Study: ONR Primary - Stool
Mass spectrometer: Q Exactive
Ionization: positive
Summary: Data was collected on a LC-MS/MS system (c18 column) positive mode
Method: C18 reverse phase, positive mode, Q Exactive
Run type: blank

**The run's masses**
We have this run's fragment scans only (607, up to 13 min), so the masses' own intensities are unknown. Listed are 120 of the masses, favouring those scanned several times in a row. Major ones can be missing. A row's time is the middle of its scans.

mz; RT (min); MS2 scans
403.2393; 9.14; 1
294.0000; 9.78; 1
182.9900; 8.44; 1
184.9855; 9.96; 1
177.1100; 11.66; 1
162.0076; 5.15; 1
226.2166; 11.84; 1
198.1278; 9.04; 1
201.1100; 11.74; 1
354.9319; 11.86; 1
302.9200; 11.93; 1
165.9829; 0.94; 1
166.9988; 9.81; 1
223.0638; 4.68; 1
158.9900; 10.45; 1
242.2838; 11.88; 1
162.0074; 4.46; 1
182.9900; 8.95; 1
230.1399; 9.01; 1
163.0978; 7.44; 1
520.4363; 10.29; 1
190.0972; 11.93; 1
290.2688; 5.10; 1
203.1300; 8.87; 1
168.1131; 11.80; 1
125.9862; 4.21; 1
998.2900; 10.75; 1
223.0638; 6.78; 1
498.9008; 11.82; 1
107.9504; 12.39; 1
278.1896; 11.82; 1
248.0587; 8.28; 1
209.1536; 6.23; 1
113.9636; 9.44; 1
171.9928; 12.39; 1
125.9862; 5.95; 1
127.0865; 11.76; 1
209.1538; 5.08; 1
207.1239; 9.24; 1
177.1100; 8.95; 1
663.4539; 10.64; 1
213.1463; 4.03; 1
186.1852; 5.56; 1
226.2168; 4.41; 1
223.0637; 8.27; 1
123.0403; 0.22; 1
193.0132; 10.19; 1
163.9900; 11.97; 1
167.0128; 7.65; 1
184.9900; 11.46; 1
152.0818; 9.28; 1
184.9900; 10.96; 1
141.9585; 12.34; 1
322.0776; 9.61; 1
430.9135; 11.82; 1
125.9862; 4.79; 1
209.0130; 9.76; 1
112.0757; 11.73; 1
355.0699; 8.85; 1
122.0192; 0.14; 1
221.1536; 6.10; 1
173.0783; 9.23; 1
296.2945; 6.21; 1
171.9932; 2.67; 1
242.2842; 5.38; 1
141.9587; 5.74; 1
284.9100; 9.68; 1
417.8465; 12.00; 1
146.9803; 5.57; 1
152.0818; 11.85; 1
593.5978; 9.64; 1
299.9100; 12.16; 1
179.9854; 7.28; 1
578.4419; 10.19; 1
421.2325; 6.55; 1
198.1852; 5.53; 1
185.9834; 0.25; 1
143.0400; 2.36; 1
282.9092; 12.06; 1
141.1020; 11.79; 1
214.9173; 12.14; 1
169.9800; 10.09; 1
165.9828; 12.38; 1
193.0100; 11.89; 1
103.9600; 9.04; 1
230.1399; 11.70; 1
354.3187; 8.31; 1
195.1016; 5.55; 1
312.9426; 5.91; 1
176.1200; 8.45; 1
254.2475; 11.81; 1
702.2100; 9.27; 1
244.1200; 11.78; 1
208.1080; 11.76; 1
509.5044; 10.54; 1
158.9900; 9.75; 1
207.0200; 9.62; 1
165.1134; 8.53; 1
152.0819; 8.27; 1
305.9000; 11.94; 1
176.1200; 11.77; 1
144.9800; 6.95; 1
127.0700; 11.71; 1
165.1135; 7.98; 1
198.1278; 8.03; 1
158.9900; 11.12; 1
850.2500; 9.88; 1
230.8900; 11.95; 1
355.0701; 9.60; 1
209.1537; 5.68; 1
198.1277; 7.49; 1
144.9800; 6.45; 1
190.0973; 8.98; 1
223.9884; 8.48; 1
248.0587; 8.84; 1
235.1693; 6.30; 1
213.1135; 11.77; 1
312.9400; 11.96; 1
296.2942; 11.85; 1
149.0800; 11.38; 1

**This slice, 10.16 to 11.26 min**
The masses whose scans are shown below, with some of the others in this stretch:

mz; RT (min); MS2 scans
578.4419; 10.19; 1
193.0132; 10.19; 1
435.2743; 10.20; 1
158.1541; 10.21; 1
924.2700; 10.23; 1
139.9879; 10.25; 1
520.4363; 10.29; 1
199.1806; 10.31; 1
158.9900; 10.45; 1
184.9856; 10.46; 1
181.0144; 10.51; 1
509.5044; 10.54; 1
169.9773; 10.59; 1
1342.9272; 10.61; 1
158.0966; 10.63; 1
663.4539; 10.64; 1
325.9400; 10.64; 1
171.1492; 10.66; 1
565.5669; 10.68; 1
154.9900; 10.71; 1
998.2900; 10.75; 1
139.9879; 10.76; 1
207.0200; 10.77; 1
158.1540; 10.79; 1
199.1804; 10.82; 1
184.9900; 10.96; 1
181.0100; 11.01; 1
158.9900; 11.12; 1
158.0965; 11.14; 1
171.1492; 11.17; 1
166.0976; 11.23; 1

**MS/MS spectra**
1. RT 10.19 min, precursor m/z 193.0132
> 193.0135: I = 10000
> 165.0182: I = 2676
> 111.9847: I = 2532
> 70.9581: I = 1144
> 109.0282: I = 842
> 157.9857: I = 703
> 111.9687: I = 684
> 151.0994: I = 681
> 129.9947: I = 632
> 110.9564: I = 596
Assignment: Likely formula C9H4O5 ([M+H]+, ion C9H5O5+).

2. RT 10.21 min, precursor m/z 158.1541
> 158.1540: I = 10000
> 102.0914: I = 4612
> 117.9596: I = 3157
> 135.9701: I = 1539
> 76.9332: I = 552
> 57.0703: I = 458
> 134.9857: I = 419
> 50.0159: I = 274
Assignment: Likely formula C9H19NO ([M+H]+, ion C9H20NO+).

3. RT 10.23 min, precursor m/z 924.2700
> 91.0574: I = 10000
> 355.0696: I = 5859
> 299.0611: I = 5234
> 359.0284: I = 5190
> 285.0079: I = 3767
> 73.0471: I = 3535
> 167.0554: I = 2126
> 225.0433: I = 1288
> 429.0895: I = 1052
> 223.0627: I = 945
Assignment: Reads as siloxane background ion. (p = 0.95)

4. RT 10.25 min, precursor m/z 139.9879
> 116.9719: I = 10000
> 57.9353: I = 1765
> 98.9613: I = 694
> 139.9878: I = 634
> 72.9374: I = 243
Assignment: Reads as inorganic or metal-containing ion. (p = 0.80)

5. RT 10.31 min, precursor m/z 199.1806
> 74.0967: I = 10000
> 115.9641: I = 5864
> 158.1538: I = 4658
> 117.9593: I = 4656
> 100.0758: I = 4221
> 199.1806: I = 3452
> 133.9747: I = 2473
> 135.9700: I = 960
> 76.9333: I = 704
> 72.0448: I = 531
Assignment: Best ion formula, uncertain: C11H23N2O+. (p = 0.77).
Peaks:
72.0448 = C3H6NO+ loss of C8H17N
74.0967 = C4H12N+ loss of C7H11NO
100.0758 = C5H10NO+ loss of C6H13N
158.1538 = C9H20NO+ loss of C2H3N
199.1806 = precursor

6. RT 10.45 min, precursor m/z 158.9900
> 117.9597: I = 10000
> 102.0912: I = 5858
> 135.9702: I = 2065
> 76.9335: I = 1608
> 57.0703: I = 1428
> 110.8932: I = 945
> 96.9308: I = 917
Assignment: Reads as inorganic or metal-containing ion. (p = 0.80)

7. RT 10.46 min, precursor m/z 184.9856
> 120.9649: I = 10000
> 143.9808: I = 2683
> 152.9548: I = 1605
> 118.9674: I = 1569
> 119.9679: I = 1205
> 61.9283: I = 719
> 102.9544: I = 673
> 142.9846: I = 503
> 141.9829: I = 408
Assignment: Reads as inorganic or metal-containing ion. (p = 0.80)

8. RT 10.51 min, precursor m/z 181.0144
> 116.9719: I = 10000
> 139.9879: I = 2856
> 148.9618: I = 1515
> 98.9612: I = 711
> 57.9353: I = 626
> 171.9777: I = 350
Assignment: Reads as inorganic or metal-containing ion. (p = 0.80)

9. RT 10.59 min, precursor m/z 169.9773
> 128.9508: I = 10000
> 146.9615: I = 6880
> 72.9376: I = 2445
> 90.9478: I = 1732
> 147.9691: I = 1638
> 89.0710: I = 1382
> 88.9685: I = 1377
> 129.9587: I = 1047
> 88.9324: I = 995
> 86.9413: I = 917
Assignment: Reads as inorganic or metal-containing ion. (p = 0.80)

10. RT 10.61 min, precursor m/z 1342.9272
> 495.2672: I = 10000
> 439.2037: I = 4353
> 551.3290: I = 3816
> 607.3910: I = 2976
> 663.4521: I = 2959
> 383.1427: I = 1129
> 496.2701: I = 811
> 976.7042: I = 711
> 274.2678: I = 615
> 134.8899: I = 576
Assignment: Likely Tris(2,4-di-tert-butylphenyl)phosphate, CC(C)(C)c1ccc(OP(=O)(Oc2ccc(C(C)(C)C)cc2C(C)(C)C)Oc2ccc(C(C)(C)C)cc2C(C)(C)C)c(C(C)(C)C)c1 (C42H63O4P, [2M+NH4]+). (p = 0.77). Likely class: Organic phosphoric acids and derivatives. Another ion of the same compound would help confirm this.
Peaks:
383.1427 = C29H19O+

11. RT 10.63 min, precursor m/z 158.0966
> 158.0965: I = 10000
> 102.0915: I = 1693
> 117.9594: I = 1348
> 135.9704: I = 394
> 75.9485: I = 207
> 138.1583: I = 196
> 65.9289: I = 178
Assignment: Reads as inorganic or metal-containing ion. This scan alone may not settle the call. (p = 0.76)

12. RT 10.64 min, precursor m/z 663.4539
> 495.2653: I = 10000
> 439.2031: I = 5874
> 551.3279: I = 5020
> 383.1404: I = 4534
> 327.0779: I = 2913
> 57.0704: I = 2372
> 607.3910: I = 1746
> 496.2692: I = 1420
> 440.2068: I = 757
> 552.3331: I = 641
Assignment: Elutes with scan 10, and together they fit one molecule, C42H63O4P, as [2M+NH4]+ there and [M+H]+ here. [M+H]+ of Tris(2,4-di-tert-butylphenyl)phosphate (C42H63O4P); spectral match. CC(C)(C)c1ccc(OP(=O)(Oc2ccc(C(C)(C)C)cc2C(C)(C)C)Oc2ccc(C(C)(C)C)cc2C(C)(C)C)c(C(C)(C)C)c1.
Peaks:
327.0779 = C18H16O4P+
383.1404 = C22H24O4P+
439.2031 = C26H32O4P+
495.2653 = C30H40O4P+ loss of C12H24
551.3279 = C34H48O4P+ loss of C8H16
607.3910 = C38H56O4P+ loss of C4H8

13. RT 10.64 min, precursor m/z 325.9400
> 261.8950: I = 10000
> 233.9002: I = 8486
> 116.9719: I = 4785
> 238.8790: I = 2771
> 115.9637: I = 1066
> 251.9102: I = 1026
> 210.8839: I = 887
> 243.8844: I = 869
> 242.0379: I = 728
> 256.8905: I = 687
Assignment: Reads as inorganic or metal-containing ion. (p = 0.80)

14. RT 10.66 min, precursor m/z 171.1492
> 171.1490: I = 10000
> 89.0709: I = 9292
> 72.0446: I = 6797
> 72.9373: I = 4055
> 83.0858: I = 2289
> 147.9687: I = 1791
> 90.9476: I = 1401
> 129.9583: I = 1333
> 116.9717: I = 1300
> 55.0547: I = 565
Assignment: Tentatively 3-Cyclohexyl-1,1-dimethylurea, CN(C)C(=O)NC1CCCCC1 (C9H18N2O, [M+H]+). (p = 0.58).
Possible structures for C9H18N2O [M+H]+ (probability):
3-Cyclohexyl-1,1-dimethylurea, CN(C)C(=O)NC1CCCCC1 (0.58)
none of these (0.42)
Peaks:
55.0547 = C4H7+ loss of C5H12N2O
72.0446 = C3H6NO+ loss of C6H13N
83.0858 = C6H11+ loss of C3H8N2O
89.0709 = C3H9N2O+ loss of C6H10
171.1490 = precursor

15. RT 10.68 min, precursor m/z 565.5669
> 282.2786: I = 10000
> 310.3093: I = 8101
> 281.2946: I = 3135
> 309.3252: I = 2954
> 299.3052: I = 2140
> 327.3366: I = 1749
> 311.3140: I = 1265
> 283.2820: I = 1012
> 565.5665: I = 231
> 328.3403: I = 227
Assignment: [M+H]+ of C36H72N2O2; probably N-[2-(hexadecanoylamino)ethyl]octadecanamide, CCCCCCCCCCCCCCCCCC(=O)NCCNC(=O)CCCCCCCCCCCCCCC or a near isomer. (p = 0.73).
Peaks:
281.2946 = C18H37N2+
282.2786 = C18H36NO+
299.3052 = C18H39N2O+
309.3252 = C20H41N2+
310.3093 = C20H40NO+
327.3366 = C20H43N2O+
565.5665 = precursor

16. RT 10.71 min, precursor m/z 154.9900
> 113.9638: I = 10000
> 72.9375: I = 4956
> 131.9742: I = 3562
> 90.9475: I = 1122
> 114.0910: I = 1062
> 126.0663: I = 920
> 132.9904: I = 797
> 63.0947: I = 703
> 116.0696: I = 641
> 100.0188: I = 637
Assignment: Reads as inorganic or metal-containing ion. (p = 0.80)

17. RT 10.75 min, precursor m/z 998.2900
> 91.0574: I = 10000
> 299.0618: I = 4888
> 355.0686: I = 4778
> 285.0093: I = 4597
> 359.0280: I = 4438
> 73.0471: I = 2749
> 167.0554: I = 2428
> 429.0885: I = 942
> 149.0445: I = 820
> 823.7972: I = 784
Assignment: Reads as siloxane background ion. (p = 0.95)

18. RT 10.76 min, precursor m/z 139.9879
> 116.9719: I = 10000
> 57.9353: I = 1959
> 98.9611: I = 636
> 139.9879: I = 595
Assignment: Reads as inorganic or metal-containing ion. (p = 0.80)

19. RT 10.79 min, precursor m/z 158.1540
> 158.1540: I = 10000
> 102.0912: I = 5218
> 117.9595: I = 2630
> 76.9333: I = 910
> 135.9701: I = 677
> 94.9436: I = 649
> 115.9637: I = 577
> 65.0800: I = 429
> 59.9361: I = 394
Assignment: Likely formula C9H19NO ([M+H]+, ion C9H20NO+).

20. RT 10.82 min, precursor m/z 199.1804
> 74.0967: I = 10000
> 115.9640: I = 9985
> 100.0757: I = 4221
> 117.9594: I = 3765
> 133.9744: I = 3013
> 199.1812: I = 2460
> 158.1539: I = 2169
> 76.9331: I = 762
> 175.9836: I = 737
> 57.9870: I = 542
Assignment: Likely formula C11H22N2O ([M+H]+, ion C11H23N2O+).

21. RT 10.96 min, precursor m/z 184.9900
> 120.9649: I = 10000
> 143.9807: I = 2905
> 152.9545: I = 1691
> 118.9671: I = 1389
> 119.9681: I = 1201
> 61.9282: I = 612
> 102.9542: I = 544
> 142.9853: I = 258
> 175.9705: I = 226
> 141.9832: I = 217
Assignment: Reads as inorganic or metal-containing ion. (p = 0.80)

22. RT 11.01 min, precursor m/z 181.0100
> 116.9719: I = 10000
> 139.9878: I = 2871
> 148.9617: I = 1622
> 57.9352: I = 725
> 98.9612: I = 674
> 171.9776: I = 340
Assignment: Reads as inorganic or metal-containing ion. (p = 0.80)

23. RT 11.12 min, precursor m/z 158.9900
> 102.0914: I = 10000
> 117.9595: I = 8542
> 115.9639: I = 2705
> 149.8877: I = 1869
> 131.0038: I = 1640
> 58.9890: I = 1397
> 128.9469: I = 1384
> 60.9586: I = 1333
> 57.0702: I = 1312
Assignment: Reads as inorganic or metal-containing ion. (p = 0.80)

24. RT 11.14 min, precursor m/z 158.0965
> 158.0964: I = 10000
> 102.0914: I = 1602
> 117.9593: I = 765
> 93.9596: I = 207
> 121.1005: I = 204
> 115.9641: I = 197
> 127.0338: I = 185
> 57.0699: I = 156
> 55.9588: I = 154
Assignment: Reads as inorganic or metal-containing ion. This scan alone may not settle the call. (p = 0.77)

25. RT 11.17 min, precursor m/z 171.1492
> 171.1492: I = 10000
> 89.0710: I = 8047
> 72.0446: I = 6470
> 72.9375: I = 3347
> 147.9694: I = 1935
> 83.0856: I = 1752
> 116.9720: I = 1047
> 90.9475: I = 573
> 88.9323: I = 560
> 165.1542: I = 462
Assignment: Tentatively 3-Cyclohexyl-1,1-dimethylurea, CN(C)C(=O)NC1CCCCC1 (C9H18N2O, [M+H]+). (p = 0.58).
Possible structures for C9H18N2O [M+H]+ (probability):
3-Cyclohexyl-1,1-dimethylurea, CN(C)C(=O)NC1CCCCC1 (0.58)
none of these (0.42)
Peaks:
72.0446 = C3H6NO+ loss of C6H13N
83.0856 = C6H11+ loss of C3H8N2O
89.0710 = C3H9N2O+ loss of C6H10
171.1492 = precursor

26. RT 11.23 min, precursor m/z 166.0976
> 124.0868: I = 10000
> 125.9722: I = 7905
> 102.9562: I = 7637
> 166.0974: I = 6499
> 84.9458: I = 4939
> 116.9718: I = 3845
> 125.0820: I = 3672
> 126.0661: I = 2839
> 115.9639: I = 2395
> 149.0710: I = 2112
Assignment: Composition C8H12N3O+; not identified further. This scan alone may not settle the call. Some main peaks are unassigned, so the spectrum may be mixed.

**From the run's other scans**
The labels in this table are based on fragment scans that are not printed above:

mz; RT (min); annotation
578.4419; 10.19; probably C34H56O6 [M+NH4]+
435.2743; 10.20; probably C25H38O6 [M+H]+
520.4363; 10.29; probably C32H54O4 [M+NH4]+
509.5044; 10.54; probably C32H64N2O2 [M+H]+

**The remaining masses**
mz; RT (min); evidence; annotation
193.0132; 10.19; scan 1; probably C9H4O5 [M+H]+
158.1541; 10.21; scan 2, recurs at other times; probably C9H19NO [M+H]+ (perhaps background, or a peak's tail)
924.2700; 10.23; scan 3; probably a siloxane background ion
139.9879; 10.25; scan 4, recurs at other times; probably an inorganic or metal-containing ion (perhaps background, or a peak's tail)
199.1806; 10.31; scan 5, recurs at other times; tentatively C11H23N2O+ (perhaps background, or a peak's tail)
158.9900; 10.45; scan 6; probably an inorganic or metal-containing ion
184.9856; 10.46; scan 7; probably an inorganic or metal-containing ion
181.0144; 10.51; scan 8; probably an inorganic or metal-containing ion
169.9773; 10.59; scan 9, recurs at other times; probably an inorganic or metal-containing ion (perhaps background, or a peak's tail)
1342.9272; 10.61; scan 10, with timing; probably [2M+NH4]+ of the molecule that gives 663.4539 (putatively Tris(2,4-di-tert-butylphenyl)phosphate), usually a lab contaminant
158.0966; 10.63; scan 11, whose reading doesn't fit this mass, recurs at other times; unlabelled (perhaps background, or a peak's tail)
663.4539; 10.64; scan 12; putatively Tris(2,4-di-tert-butylphenyl)phosphate, C42H63O4P [M+H]+, usually a lab contaminant
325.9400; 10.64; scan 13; probably an inorganic or metal-containing ion
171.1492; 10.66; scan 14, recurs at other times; tentatively 3-Cyclohexyl-1,1-dimethylurea, C9H18N2O [M+H]+ (perhaps background, or a peak's tail)
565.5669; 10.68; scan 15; likely N-[2-(hexadecanoylamino)ethyl]octadecanamide or an isomer, C36H72N2O2 [M+H]+, usually a lab contaminant
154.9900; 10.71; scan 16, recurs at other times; probably an inorganic or metal-containing ion (perhaps background, or a peak's tail)
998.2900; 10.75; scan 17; probably a siloxane background ion
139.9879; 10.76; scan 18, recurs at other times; probably an inorganic or metal-containing ion (perhaps background, or a peak's tail)
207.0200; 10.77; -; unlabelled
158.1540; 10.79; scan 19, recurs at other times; probably C9H19NO [M+H]+ (perhaps background, or a peak's tail)
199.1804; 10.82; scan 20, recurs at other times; probably C11H22N2O [M+H]+ (perhaps background, or a peak's tail)
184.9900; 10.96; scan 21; probably an inorganic or metal-containing ion
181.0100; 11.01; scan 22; probably an inorganic or metal-containing ion
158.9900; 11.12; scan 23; probably an inorganic or metal-containing ion
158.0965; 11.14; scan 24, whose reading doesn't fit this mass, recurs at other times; unlabelled (perhaps background, or a peak's tail)
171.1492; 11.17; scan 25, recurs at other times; tentatively 3-Cyclohexyl-1,1-dimethylurea, C9H18N2O [M+H]+ (perhaps background, or a peak's tail)
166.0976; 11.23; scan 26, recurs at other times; probably C8H12N3O+ (the spectrum may be mixed) (perhaps background, or a peak's tail)

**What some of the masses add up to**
- At 10.64 min, 2 masses probably come from one molecule, putatively Tris(2,4-di-tert-butylphenyl)phosphate (C42H63O4P), usually a lab contaminant: 663.4539 [M+H]+ and 1342.9272 [2M+NH4]+.